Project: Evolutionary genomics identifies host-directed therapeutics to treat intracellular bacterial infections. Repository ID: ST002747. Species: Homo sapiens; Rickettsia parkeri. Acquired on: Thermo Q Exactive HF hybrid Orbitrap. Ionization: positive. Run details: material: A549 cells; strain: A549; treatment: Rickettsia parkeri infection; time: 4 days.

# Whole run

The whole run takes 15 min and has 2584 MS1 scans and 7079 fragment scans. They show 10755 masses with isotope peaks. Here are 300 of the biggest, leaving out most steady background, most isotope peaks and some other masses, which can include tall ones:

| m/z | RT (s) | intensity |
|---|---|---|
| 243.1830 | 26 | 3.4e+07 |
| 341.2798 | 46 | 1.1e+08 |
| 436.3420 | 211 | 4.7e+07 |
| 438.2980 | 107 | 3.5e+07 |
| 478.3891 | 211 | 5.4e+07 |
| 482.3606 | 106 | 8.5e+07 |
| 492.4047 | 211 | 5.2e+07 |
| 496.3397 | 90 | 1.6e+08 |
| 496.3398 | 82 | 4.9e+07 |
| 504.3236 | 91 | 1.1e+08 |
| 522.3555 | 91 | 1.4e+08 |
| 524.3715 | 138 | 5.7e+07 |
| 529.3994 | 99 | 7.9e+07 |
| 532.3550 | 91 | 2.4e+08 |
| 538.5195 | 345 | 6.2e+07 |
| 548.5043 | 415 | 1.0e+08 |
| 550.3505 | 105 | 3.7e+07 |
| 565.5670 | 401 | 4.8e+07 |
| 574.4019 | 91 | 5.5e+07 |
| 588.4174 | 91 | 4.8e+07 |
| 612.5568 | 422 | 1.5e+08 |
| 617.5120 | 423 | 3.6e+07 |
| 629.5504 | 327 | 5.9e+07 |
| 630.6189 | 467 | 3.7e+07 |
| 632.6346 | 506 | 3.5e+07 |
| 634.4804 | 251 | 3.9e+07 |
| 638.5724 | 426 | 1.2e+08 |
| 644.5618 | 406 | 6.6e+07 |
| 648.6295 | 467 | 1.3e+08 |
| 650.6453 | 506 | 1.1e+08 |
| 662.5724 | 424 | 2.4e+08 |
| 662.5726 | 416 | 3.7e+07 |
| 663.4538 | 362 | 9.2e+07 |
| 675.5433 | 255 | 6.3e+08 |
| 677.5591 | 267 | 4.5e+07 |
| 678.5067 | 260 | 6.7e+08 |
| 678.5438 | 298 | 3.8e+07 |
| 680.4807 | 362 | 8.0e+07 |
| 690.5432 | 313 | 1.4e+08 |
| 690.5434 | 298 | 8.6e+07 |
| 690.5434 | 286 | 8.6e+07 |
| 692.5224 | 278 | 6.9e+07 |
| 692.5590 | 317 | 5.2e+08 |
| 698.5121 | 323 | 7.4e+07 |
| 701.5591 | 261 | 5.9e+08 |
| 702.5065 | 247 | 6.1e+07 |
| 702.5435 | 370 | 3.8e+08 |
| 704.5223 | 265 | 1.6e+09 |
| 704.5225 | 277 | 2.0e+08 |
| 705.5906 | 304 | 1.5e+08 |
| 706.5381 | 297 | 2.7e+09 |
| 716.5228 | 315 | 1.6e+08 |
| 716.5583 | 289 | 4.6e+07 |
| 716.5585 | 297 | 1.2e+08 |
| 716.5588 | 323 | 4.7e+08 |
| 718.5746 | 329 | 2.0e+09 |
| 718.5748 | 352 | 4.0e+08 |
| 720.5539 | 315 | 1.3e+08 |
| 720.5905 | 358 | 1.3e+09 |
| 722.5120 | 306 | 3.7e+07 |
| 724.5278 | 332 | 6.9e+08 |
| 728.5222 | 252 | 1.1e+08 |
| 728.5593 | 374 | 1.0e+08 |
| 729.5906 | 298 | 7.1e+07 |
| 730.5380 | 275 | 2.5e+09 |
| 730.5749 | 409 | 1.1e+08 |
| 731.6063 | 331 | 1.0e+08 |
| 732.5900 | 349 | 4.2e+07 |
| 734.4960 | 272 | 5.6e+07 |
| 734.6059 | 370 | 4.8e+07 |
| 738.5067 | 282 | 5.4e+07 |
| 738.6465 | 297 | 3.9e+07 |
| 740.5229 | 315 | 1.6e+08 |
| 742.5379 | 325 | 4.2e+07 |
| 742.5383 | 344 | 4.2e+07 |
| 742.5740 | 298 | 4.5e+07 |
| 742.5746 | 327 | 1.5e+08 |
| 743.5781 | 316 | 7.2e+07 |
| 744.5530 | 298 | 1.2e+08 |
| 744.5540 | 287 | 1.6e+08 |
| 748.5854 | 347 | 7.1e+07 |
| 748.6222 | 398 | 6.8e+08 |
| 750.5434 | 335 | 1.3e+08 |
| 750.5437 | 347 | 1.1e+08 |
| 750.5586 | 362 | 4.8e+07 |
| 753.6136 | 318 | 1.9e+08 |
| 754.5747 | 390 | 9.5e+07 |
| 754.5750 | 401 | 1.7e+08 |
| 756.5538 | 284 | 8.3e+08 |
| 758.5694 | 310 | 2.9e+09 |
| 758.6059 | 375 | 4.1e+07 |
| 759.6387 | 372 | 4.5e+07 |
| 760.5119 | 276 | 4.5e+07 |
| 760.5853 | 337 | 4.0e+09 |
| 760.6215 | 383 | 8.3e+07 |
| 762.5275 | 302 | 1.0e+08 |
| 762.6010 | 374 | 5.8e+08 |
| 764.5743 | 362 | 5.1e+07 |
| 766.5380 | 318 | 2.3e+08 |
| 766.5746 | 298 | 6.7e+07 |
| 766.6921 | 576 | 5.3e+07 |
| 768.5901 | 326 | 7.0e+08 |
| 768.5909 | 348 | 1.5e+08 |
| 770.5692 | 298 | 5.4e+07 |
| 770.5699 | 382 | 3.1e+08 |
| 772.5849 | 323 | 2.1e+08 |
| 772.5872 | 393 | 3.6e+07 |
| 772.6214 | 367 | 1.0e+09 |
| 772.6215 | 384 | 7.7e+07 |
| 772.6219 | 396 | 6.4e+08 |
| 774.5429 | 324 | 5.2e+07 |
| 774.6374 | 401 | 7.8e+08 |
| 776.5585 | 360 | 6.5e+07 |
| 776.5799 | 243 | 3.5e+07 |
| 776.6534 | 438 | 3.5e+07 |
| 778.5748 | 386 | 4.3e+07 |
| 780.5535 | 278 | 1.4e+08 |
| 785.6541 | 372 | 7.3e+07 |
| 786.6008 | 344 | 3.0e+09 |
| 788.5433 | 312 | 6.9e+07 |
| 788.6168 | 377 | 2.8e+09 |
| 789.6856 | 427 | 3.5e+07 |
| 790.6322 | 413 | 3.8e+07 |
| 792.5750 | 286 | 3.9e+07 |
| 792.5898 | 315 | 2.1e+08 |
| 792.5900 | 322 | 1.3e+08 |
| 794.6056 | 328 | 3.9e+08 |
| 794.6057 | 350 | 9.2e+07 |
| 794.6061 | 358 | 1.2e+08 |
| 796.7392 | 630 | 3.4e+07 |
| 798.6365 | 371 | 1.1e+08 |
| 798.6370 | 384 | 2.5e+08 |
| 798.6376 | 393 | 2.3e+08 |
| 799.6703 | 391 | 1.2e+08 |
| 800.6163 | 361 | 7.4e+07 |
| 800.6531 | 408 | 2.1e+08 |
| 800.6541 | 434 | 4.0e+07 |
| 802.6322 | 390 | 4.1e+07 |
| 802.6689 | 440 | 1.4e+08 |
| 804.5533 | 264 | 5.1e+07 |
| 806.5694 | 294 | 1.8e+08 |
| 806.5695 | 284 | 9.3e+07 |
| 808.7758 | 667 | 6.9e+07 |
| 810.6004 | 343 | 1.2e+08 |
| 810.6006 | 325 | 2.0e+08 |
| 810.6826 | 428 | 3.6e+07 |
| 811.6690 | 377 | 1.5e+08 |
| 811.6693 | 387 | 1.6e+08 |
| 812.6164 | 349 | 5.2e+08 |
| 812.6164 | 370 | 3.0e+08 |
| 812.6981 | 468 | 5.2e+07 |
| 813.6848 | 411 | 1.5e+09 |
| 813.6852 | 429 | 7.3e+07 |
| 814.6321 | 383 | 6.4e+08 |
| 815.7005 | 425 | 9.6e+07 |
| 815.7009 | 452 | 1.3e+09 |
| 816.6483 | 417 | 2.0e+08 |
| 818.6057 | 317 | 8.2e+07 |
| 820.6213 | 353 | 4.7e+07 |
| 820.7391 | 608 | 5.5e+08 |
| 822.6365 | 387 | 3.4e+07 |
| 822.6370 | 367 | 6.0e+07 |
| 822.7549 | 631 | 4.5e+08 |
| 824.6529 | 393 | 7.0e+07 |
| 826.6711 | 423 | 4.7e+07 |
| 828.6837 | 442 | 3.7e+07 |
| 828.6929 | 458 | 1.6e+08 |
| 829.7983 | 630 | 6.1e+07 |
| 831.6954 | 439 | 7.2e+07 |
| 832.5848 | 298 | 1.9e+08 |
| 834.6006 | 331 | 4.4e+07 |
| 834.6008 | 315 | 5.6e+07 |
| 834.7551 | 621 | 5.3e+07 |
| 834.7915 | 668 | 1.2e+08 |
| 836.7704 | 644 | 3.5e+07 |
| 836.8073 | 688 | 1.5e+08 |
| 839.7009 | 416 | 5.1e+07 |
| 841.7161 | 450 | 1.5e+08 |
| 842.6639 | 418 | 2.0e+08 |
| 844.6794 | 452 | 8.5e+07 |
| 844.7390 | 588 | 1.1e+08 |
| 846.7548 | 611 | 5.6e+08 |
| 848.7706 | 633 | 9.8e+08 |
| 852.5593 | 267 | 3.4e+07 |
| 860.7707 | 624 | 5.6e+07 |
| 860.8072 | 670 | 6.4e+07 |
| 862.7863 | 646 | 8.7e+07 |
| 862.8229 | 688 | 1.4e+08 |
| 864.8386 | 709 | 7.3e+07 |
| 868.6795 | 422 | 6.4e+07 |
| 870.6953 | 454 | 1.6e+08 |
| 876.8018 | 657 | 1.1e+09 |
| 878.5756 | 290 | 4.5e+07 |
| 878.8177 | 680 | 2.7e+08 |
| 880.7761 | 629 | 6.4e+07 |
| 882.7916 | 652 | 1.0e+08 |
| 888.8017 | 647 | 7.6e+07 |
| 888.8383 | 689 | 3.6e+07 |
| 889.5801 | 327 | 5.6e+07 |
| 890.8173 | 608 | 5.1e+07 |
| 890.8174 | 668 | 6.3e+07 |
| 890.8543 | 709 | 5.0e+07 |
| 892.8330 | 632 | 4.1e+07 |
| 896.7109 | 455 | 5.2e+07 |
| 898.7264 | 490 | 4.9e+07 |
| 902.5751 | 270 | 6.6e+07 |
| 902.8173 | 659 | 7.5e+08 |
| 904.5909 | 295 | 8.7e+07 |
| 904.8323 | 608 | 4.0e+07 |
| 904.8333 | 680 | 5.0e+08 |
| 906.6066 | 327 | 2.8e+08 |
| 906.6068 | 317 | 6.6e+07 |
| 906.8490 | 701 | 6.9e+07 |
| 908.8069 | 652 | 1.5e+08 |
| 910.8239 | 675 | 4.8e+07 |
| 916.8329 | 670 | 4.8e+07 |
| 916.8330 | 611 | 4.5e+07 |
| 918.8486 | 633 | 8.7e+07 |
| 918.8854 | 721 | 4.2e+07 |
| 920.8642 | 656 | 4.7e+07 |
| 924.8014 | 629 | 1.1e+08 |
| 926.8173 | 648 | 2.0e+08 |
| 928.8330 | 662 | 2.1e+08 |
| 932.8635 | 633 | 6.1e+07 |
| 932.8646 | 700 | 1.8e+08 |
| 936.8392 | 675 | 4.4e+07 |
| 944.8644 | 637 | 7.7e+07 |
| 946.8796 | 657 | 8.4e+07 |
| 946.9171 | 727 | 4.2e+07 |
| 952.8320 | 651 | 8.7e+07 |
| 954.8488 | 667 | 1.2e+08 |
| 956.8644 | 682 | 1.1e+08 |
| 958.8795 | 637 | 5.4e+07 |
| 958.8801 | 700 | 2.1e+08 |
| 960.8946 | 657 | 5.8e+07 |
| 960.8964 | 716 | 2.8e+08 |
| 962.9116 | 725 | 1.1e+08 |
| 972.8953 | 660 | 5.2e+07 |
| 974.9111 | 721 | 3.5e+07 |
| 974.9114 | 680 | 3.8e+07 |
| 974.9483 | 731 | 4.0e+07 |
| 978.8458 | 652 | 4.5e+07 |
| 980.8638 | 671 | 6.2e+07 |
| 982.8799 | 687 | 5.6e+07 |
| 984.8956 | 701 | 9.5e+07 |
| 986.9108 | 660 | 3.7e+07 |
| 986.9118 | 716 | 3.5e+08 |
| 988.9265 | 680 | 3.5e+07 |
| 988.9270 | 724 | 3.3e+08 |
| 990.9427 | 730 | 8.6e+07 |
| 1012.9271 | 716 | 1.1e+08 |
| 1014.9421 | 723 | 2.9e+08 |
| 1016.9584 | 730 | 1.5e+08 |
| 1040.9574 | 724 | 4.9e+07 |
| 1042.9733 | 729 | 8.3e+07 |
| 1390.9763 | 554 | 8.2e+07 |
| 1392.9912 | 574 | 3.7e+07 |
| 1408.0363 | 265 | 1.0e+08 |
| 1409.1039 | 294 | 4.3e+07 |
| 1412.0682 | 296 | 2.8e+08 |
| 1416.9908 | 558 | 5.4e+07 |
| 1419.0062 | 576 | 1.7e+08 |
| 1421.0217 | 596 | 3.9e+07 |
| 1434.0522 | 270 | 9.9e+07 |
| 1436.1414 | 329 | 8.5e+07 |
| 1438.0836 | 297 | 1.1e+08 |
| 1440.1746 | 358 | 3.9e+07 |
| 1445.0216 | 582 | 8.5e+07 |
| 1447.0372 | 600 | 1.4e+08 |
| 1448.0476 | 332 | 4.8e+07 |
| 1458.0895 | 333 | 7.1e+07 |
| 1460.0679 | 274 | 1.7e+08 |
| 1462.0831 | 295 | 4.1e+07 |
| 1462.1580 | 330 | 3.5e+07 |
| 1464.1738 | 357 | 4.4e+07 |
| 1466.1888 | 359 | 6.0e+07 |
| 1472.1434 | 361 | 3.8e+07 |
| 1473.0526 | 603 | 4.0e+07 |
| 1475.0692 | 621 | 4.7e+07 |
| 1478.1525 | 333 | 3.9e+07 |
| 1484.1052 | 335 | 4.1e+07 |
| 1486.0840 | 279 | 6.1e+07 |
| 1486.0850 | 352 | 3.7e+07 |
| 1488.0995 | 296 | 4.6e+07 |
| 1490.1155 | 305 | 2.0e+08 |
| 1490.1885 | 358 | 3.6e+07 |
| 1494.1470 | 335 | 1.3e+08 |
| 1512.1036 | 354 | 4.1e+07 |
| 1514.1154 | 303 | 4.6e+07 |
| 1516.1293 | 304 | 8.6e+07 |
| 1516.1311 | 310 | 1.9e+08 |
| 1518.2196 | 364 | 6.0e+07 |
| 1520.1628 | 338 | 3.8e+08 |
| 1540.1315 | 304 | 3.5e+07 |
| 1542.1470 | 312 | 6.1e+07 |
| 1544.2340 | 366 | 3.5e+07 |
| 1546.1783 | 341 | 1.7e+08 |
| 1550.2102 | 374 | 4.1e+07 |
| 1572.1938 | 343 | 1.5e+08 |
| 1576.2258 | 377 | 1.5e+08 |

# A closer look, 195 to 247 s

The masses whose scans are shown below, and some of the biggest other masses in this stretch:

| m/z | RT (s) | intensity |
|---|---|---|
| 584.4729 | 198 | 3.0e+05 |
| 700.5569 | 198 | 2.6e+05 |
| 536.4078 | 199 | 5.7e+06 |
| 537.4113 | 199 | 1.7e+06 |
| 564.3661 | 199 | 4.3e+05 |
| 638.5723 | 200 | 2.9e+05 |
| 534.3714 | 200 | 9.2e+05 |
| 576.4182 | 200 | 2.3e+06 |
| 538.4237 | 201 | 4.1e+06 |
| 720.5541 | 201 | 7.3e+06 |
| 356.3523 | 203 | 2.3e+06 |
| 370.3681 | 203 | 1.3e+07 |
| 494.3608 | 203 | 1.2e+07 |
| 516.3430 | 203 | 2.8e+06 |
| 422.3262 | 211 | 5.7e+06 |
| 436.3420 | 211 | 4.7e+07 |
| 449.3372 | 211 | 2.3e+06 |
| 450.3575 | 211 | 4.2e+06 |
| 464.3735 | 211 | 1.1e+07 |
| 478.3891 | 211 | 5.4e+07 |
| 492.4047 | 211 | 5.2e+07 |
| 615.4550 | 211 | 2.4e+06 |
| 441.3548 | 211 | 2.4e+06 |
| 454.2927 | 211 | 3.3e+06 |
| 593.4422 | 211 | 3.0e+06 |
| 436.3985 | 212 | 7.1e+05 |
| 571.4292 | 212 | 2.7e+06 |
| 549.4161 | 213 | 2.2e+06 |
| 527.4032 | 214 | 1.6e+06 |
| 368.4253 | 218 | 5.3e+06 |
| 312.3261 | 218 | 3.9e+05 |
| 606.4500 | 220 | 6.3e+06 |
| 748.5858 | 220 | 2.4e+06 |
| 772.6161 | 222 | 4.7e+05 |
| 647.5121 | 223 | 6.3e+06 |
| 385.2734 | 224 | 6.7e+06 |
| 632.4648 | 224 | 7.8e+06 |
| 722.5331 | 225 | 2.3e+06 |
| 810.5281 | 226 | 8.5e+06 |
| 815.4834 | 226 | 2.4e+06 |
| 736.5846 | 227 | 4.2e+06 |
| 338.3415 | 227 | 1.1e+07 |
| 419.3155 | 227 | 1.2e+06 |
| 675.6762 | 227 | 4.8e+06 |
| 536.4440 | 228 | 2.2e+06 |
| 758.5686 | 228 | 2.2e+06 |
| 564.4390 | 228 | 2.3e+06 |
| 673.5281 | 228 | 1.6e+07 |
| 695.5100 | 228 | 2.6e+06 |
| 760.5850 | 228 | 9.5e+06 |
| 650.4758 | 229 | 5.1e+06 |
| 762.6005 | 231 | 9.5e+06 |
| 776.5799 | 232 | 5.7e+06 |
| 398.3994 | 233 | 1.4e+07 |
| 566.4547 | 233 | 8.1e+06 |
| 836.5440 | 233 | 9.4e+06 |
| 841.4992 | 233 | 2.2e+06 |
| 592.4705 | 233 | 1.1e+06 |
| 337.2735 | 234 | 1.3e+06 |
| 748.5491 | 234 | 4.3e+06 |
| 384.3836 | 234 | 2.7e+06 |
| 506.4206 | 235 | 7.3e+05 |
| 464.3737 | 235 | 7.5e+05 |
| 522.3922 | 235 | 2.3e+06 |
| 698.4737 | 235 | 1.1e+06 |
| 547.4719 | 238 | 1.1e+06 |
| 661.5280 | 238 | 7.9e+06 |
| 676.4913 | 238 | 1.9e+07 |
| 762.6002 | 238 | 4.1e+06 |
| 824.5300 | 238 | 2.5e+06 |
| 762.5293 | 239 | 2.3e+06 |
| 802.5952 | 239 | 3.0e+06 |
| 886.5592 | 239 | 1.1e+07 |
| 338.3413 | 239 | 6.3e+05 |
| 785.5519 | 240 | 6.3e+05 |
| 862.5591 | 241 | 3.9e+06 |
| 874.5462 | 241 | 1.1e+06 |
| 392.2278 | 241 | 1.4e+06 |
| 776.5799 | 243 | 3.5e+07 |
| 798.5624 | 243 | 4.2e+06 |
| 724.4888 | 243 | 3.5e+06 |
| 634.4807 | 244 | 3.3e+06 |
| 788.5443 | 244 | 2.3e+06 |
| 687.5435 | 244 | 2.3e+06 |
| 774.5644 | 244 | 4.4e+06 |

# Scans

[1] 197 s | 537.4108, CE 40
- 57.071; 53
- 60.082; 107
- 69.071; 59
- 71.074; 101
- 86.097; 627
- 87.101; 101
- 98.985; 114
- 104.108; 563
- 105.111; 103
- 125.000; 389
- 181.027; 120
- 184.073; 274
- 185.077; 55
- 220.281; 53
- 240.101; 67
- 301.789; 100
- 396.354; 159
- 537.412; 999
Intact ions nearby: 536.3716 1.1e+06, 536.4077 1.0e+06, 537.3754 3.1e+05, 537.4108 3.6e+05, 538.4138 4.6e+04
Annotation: Likely the lipid LPC O-20:1 (C28H58NO6P, [M+H]+). What was isolated is the M+1 isotope of that ion. Confidence 0.85.

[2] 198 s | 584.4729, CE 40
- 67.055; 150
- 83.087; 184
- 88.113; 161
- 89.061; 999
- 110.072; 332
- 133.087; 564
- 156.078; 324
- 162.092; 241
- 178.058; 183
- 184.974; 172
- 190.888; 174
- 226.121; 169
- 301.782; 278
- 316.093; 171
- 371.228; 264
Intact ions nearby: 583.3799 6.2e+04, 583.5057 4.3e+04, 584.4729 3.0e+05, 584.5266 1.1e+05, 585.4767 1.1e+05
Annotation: Tentative composition C30H66NO9+. A better scan would help confirm this. Confidence 0.71.

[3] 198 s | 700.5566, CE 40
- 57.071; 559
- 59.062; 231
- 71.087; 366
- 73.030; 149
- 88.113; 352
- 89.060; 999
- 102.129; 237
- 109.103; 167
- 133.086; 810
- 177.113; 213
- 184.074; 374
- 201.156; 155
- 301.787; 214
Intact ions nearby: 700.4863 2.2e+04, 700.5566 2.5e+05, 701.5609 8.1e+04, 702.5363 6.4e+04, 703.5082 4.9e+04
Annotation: Low-mass fragments fit 102.129 C6H16N+, 89.060 C4H9O2+. Commonly read as 89.060 (polyethylene glycol unit), though other structures fit.

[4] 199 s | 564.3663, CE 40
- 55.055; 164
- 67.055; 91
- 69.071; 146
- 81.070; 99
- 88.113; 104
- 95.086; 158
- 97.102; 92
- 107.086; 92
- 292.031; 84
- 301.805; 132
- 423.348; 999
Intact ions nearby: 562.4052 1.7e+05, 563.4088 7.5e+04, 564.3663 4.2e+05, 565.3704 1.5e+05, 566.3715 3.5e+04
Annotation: Assigned product ions: 95.086 C7H11+, 69.071 C5H9+, 55.055 C4H7+. Ion formula C28H55NO8P+; adduct and structure open.

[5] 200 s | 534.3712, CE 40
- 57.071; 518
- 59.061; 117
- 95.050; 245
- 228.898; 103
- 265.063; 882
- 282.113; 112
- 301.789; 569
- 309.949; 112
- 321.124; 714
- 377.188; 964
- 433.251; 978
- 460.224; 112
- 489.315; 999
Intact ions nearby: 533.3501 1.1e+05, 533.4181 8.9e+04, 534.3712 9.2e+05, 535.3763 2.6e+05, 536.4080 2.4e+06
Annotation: Low-mass fragments fit 95.050 C6H7O+, 59.061 C2H7N2+.

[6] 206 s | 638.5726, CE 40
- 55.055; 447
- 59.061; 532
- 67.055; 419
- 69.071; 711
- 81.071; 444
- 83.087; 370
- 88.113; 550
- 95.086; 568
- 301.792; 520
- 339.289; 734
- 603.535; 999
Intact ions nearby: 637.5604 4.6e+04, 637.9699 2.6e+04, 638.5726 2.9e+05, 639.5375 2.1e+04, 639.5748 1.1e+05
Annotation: Peaks explained: 95.086 C7H11+, 69.071 C5H9+. Ion formula C39H76NO5+; adduct and structure open. Confidence 0.99.

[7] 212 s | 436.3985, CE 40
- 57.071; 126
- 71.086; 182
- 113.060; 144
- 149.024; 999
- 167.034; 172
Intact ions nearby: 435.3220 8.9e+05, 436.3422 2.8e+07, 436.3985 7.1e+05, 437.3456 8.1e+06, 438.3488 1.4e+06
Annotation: Low-mass fragments fit 113.060 C6H9O2+, 71.086 C5H11+. The spectrum may be mixed.

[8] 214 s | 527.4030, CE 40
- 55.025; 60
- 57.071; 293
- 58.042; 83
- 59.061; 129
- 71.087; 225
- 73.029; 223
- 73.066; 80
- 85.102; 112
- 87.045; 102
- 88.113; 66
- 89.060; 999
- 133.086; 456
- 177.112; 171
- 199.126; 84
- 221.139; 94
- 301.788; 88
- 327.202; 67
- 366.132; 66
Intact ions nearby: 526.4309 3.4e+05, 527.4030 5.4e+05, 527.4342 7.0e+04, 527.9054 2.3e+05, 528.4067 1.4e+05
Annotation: Low-mass fragments fit 89.060 C4H9O2+, 88.113 C5H14N+, 87.045 C4H7O2+, 85.102 C6H13+. Commonly read as 89.060 (polyethylene glycol unit), though other structures fit.

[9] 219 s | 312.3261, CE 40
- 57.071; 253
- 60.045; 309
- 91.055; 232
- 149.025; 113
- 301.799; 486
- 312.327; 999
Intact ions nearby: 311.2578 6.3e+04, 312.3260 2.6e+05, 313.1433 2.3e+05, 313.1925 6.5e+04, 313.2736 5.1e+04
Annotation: Fragment formulas: 60.045 C2H6NO+, 57.071 C4H9+. Ion C20H42NO+, likely [M+H]+ of C20H41NO; structure open.

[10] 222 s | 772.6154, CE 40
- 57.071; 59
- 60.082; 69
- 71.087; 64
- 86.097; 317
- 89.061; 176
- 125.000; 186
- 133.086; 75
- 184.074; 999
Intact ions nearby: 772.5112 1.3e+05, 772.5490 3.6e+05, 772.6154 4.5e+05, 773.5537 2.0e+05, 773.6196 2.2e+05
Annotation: Low-mass fragments fit 133.086 C6H13O3+, 89.061 C4H9O2+, 86.097 C5H12N+. Commonly read as 89.061 (polyethylene glycol unit), though other structures fit. The spectrum may be mixed.

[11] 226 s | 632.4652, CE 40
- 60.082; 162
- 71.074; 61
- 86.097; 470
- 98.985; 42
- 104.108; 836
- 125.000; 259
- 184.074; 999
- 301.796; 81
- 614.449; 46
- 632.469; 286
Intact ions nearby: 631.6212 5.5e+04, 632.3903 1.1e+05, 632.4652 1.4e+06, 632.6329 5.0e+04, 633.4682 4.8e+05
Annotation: Assigned product ions: 184.074 C5H15NO4P+, 104.108 C5H14NO+. Likely the lipid LPC 26:2 (C34H66NO7P, [M+H]+). Confidence 0.71.

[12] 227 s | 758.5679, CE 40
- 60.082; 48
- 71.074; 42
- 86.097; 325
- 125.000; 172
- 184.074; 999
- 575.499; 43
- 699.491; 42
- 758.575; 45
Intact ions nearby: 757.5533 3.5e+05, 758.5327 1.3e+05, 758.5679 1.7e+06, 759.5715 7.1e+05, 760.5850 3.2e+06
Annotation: Fragment formulas: 184.074 C5H15NO4P+, 125.000 C2H6O4P+, 86.097 C5H12N+, 60.082 C3H10N+. Lipid PC 34:2 (C42H80NO8P, [M+H]+); chains and positions are not fixed. Confidence 0.98.

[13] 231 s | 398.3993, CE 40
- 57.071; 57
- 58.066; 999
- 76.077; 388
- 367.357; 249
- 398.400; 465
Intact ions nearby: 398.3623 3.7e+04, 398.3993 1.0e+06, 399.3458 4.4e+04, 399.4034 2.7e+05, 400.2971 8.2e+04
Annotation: Fragments: 76.077 C3H10NO+, 58.066 C3H8N+, 57.071 C4H9+. Ion C25H52NO2+, likely [M+H]+ of C25H51NO2; structure open. Confidence 0.99.

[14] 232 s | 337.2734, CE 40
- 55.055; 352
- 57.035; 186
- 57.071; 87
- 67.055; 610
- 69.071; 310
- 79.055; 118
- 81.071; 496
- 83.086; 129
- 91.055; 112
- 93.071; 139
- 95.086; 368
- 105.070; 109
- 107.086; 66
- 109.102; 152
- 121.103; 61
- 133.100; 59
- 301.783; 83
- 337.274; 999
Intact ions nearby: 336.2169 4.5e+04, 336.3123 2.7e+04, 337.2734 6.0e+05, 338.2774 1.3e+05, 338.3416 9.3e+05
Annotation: Peaks explained: 81.071 C6H9+, 67.055 C5H7+. Ion formula C21H37O3+; adduct and structure open. Confidence 1.00.

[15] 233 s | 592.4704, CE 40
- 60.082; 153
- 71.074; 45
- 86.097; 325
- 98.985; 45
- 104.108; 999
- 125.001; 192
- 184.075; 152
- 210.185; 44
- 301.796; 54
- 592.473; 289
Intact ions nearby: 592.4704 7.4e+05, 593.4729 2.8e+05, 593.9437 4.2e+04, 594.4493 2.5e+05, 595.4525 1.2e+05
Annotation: Fragments: 104.108 C5H14NO+, 86.097 C5H12N+. Lipid LPC O-24:1 (C32H66NO6P, [M+H]+); chains and positions are not fixed. Confidence 0.94.

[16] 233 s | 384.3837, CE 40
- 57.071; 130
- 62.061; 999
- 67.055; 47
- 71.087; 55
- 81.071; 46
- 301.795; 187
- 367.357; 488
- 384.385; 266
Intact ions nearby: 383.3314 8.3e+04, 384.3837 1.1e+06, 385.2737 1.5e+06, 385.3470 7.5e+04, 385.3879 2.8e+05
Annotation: Assigned ions: 81.071 C6H9+, 71.087 C5H11+, 67.055 C5H7+, 62.061 C2H8NO+, 57.071 C4H9+. Level 3: NAE 22:0 | C24H49NO2 | [M+H]+.

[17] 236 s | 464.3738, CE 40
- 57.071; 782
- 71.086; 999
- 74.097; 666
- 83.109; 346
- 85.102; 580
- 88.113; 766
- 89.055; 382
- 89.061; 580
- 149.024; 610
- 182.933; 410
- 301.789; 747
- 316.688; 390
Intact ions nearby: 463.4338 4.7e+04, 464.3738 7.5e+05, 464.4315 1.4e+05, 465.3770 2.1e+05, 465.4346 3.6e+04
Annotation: Fragments: 149.024 C8H5O3+, 85.102 C6H13+, 71.086 C5H11+, 57.071 C4H9+. Ion formula C28H50NO4+; adduct and structure open. Confidence 0.92. Likely class: Benzene and substituted derivatives.

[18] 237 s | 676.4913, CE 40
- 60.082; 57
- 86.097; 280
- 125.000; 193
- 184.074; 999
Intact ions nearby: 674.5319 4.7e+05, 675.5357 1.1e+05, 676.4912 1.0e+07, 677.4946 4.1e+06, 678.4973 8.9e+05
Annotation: Peaks explained: 184.074 C5H15NO4P+, 86.097 C5H12N+. PC 28:1, C36H70NO8P, [M+H]+; phosphatidylcholine by its class-specific fragments.

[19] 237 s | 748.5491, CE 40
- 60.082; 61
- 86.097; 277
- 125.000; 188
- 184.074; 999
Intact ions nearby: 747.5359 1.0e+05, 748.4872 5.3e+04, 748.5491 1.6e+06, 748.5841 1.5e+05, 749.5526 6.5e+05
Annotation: Fragment formulas: 184.074 C5H15NO4P+, 125.000 C2H6O4P+, 86.097 C5H12N+, 60.082 C3H10N+. Likely the lipid PC 32:1;O (C40H78NO9P, [M+H]+). Confidence 0.81.

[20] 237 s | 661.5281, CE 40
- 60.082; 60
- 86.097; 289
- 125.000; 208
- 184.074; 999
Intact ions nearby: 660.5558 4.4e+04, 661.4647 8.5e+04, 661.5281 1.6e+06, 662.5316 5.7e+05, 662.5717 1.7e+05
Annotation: Peaks explained: 184.074 C5H15NO4P+, 125.000 C2H6O4P+, 86.097 C5H12N+. SM 31:1;O2, C36H73N2O6P, [M+H]+; sphingomyelin by its class-specific fragments.

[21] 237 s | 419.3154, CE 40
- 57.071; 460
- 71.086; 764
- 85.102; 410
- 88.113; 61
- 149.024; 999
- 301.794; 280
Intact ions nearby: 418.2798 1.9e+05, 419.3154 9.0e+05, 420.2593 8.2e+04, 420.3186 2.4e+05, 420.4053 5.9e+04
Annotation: Low-mass fragments fit 85.102 C6H13+, 71.086 C5H11+.

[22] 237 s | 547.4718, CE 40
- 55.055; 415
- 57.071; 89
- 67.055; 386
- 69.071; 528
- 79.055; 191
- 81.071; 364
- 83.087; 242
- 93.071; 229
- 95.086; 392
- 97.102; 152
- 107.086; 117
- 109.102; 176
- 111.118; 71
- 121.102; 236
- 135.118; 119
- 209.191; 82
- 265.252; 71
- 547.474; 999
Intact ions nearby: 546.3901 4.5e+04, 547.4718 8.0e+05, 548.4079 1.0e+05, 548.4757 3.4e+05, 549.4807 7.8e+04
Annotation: Ion C35H63O4+, likely [M+H-H2O]+ of C35H64O5; structure open. Confidence 0.94. Likely class: Glycerolipids.

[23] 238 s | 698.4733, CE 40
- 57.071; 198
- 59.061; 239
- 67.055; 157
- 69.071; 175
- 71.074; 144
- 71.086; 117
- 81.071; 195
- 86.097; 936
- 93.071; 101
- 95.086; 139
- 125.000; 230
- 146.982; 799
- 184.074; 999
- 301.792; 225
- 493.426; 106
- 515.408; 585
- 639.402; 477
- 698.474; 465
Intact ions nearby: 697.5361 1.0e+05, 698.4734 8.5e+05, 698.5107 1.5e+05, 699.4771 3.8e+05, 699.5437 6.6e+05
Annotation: Assigned product ions: 639.402 C33H61NaO8P+, 146.982 C2H5NaO4P+, 86.097 C5H12N+, 81.071 C6H9+, 69.071 C5H9+, 57.071 C4H9+. Ion formula C36H70NNaO8P+; adduct and structure open. Confidence 0.95. Likely class: Glycerophospholipids.

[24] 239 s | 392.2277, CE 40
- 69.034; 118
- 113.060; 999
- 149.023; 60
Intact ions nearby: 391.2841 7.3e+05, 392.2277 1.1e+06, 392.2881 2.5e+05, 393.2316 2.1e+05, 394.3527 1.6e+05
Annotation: Assigned product ions: 113.060 C6H9O2+, 69.034 C4H5O+. Tentatively C=C(C)C(=O)OCCOCCOCCOCCOCCOC(=O)C(=C)C (C18H30O8, [M+NH4]+). Confidence 0.68.
Possible structures for C18H30O8 [M+NH4]+ (probability):
C=C(C)C(=O)OCCOCCOCCOCCOCCOC(=O)C(=C)C, p=0.68
something else, p=0.32

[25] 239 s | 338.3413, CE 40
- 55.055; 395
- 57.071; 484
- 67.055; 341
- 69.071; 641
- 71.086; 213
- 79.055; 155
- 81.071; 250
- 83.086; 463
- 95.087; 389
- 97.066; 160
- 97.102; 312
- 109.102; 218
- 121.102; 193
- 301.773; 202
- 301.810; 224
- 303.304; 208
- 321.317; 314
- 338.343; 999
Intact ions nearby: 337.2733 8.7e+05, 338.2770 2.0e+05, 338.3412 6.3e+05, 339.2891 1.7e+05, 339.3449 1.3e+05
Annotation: Mass differences fit NH3 to 321.317. Assigned ions: 83.086 C6H11+, 69.071 C5H9+, 57.071 C4H9+. Likely the lipid FA 22:1 amide (C22H43NO, [M+H]+). Confidence 0.80.

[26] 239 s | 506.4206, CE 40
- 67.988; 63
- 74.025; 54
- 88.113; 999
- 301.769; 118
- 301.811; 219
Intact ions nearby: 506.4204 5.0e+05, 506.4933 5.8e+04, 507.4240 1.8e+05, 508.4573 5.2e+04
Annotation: Peaks explained: 88.113 C5H14N+, 74.025 C2H4NO2+. Tentative composition C31H56NO4+. Confidence 0.52.

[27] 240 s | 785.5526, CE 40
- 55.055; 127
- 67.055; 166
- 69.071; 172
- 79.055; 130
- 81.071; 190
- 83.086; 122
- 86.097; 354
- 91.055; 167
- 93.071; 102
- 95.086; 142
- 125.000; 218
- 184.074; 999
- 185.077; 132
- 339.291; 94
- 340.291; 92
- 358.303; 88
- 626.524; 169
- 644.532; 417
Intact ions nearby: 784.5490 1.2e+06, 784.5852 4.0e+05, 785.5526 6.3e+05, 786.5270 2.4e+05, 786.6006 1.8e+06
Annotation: Tentative composition C43H79NO9P+. What was isolated is the M+1 isotope of that ion. Confidence 0.76.

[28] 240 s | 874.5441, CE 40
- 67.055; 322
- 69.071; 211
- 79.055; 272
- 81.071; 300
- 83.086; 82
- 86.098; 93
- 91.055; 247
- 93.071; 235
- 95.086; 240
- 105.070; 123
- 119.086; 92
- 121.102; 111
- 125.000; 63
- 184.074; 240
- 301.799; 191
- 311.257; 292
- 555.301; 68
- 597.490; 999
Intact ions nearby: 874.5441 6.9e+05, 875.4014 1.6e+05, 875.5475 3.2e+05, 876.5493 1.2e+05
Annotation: Assigned ions: 81.071 C6H9+, 79.055 C6H7+, 67.055 C5H7+. Fragments are those of a phosphatidylinositol. Mass fits PI 36:5, C45H77O13P, as [M+NH4]+.

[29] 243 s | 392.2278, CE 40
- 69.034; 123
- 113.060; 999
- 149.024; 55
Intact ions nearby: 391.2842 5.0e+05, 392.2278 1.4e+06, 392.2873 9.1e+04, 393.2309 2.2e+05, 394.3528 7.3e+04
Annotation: Peaks explained: 149.024 C8H5O3+, 113.060 C6H9O2+, 69.034 C4H5O+. Tentatively C=C(C)C(=O)OCCOCCOCCOCCOCCOC(=O)C(=C)C (C18H30O8, [M+NH4]+). Confidence 0.68.
Possible structures for C18H30O8 [M+NH4]+ (probability):
C=C(C)C(=O)OCCOCCOCCOCCOCCOC(=O)C(=C)C, p=0.68
something else, p=0.32

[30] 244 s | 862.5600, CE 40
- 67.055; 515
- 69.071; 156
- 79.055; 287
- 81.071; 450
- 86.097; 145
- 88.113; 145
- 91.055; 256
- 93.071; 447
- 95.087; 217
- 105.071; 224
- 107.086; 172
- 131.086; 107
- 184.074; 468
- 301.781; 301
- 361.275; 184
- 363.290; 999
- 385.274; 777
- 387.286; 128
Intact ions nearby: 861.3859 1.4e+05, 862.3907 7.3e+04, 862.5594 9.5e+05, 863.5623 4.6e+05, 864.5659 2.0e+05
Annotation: Peaks explained: 385.274 C18H42O6P+, 184.074 C5H15NO4P+, 67.055 C5H7+. Ion formula C48H81NO10P+; adduct and structure open. Confidence 0.99. Likely class: Glycerophospholipids.

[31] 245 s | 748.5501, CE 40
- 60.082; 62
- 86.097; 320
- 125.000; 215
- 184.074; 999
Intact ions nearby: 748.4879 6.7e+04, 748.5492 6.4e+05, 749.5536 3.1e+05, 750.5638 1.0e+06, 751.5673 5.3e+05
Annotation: Peaks explained: 184.074 C5H15NO4P+, 125.000 C2H6O4P+, 86.097 C5H12N+, 60.082 C3H10N+. Likely the lipid PC 32:1;O (C40H78NO9P, [M+H]+). Confidence 0.80.

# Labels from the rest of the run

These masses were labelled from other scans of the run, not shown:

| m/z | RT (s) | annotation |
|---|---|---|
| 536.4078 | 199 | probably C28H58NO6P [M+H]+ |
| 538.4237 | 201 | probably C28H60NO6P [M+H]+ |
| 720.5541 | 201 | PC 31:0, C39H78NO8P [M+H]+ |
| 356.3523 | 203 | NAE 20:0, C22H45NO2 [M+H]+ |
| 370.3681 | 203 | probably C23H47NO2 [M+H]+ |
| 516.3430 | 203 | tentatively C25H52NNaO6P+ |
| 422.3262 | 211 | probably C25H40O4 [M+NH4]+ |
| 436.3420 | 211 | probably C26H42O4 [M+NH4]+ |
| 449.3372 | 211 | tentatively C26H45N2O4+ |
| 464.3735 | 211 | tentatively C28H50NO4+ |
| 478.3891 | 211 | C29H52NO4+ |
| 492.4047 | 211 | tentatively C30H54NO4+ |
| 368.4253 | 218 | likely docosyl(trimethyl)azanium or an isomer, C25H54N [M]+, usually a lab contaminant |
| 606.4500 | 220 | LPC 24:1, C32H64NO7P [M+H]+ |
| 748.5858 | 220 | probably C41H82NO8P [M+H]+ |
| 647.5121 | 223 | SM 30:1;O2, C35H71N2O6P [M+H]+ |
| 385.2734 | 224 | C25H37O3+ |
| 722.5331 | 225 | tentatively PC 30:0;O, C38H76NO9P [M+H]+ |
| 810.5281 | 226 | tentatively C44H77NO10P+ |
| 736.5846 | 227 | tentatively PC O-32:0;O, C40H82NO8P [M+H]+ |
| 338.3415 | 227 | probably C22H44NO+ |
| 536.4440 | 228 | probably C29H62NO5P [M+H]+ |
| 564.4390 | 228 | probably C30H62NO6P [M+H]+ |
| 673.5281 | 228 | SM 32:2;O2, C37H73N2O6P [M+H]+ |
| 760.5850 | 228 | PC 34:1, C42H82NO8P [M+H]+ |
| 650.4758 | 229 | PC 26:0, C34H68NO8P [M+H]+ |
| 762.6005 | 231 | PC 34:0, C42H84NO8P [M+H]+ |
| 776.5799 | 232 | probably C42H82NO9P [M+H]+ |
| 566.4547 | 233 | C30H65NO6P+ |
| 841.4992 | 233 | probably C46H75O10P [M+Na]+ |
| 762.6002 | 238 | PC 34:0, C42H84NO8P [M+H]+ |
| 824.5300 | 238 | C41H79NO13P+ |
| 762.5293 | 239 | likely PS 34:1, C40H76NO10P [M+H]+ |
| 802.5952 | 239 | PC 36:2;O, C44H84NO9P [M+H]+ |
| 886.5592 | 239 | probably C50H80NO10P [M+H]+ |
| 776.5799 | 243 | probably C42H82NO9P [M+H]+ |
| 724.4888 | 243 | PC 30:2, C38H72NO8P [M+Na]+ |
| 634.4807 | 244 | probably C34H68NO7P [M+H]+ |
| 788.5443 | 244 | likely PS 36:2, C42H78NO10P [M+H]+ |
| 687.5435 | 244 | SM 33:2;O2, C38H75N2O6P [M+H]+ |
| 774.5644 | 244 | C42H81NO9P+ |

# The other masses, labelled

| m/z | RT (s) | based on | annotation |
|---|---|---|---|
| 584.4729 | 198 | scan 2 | tentatively C30H66NO9+ |
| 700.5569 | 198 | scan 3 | not assigned |
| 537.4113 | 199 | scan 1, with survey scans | probably an isotope peak of 536.4078 |
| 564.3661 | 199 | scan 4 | probably C28H55NO8P+ |
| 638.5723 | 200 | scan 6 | C39H76NO5+ |
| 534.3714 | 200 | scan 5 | not assigned |
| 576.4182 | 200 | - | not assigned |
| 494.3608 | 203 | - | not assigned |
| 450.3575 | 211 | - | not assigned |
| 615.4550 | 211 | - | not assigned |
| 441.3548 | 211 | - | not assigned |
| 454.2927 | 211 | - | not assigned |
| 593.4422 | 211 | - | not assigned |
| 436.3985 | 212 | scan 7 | not assigned |
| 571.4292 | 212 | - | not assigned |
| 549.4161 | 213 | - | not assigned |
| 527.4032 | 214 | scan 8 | not assigned |
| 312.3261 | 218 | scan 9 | probably C20H41NO [M+H]+ |
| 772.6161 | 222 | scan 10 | not assigned |
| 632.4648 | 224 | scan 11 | likely LPC 26:2, C34H66NO7P [M+H]+ |
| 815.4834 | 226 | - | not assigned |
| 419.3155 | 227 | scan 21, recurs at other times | not assigned (perhaps background, or a peak's tail) |
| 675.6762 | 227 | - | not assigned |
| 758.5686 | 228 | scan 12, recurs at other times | PC 34:2, C42H80NO8P [M+H]+ (perhaps background, or a peak's tail) |
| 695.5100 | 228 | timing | probably [M+Na]+ of the molecule that gives 673.5281 (SM 32:2;O2) |
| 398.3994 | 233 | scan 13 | probably C25H51NO2 [M+H]+ |
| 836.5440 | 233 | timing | probably [M+NH4]+ of the molecule that gives 841.4992 (C46H75O10P) |
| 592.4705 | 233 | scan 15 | LPC O-24:1, C32H66NO6P [M+H]+ |
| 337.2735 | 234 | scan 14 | C21H37O3+ |
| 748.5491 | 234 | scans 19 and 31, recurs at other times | likely PC 32:1;O, C40H78NO9P [M+H]+ (perhaps background, or a peak's tail) |
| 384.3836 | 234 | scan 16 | NAE 22:0, C24H49NO2 [M+H]+ |
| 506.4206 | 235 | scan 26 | tentatively C31H56NO4+ |
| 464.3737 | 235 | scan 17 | C28H50NO4+ |
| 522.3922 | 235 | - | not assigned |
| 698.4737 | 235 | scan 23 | C36H70NNaO8P+ |
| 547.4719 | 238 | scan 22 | probably C35H64O5 [M+H-H2O]+ |
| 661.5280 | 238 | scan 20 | SM 31:1;O2, C36H73N2O6P [M+H]+ |
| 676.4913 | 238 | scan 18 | PC 28:1, C36H70NO8P [M+H]+ |
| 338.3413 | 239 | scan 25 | likely FA 22:1 amide, C22H43NO [M+H]+, usually a lab contaminant |
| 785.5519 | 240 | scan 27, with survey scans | probably an isotope peak of 784.5484 |
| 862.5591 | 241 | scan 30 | C48H81NO10P+ |
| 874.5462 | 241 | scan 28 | PI 36:5, C45H77O13P [M+NH4]+ |
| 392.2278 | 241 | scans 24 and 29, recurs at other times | tentatively C=C(C)C(=O)OCCOCCOCCOCCOCCOC(=O)C(=C)C, C18H30O8 [M+NH4]+, usually a lab contaminant (perhaps background, or a peak's tail) |
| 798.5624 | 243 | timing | probably [M+Na]+ of the molecule that gives 776.5799 (C42H82NO9P) |

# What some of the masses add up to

- At 228 s, 2 masses probably come from one molecule, SM 32:2;O2 (C37H73N2O6P): 673.5281 [M+H]+ and 695.5100 [M+Na]+.
- At 233 s, 2 masses probably come from one molecule, C46H75O10P: 841.4992 [M+Na]+ and 836.5440 [M+NH4]+.
- At 243 s, 2 masses probably come from one molecule, C42H82NO9P: 776.5799 [M+H]+ and 798.5624 [M+Na]+.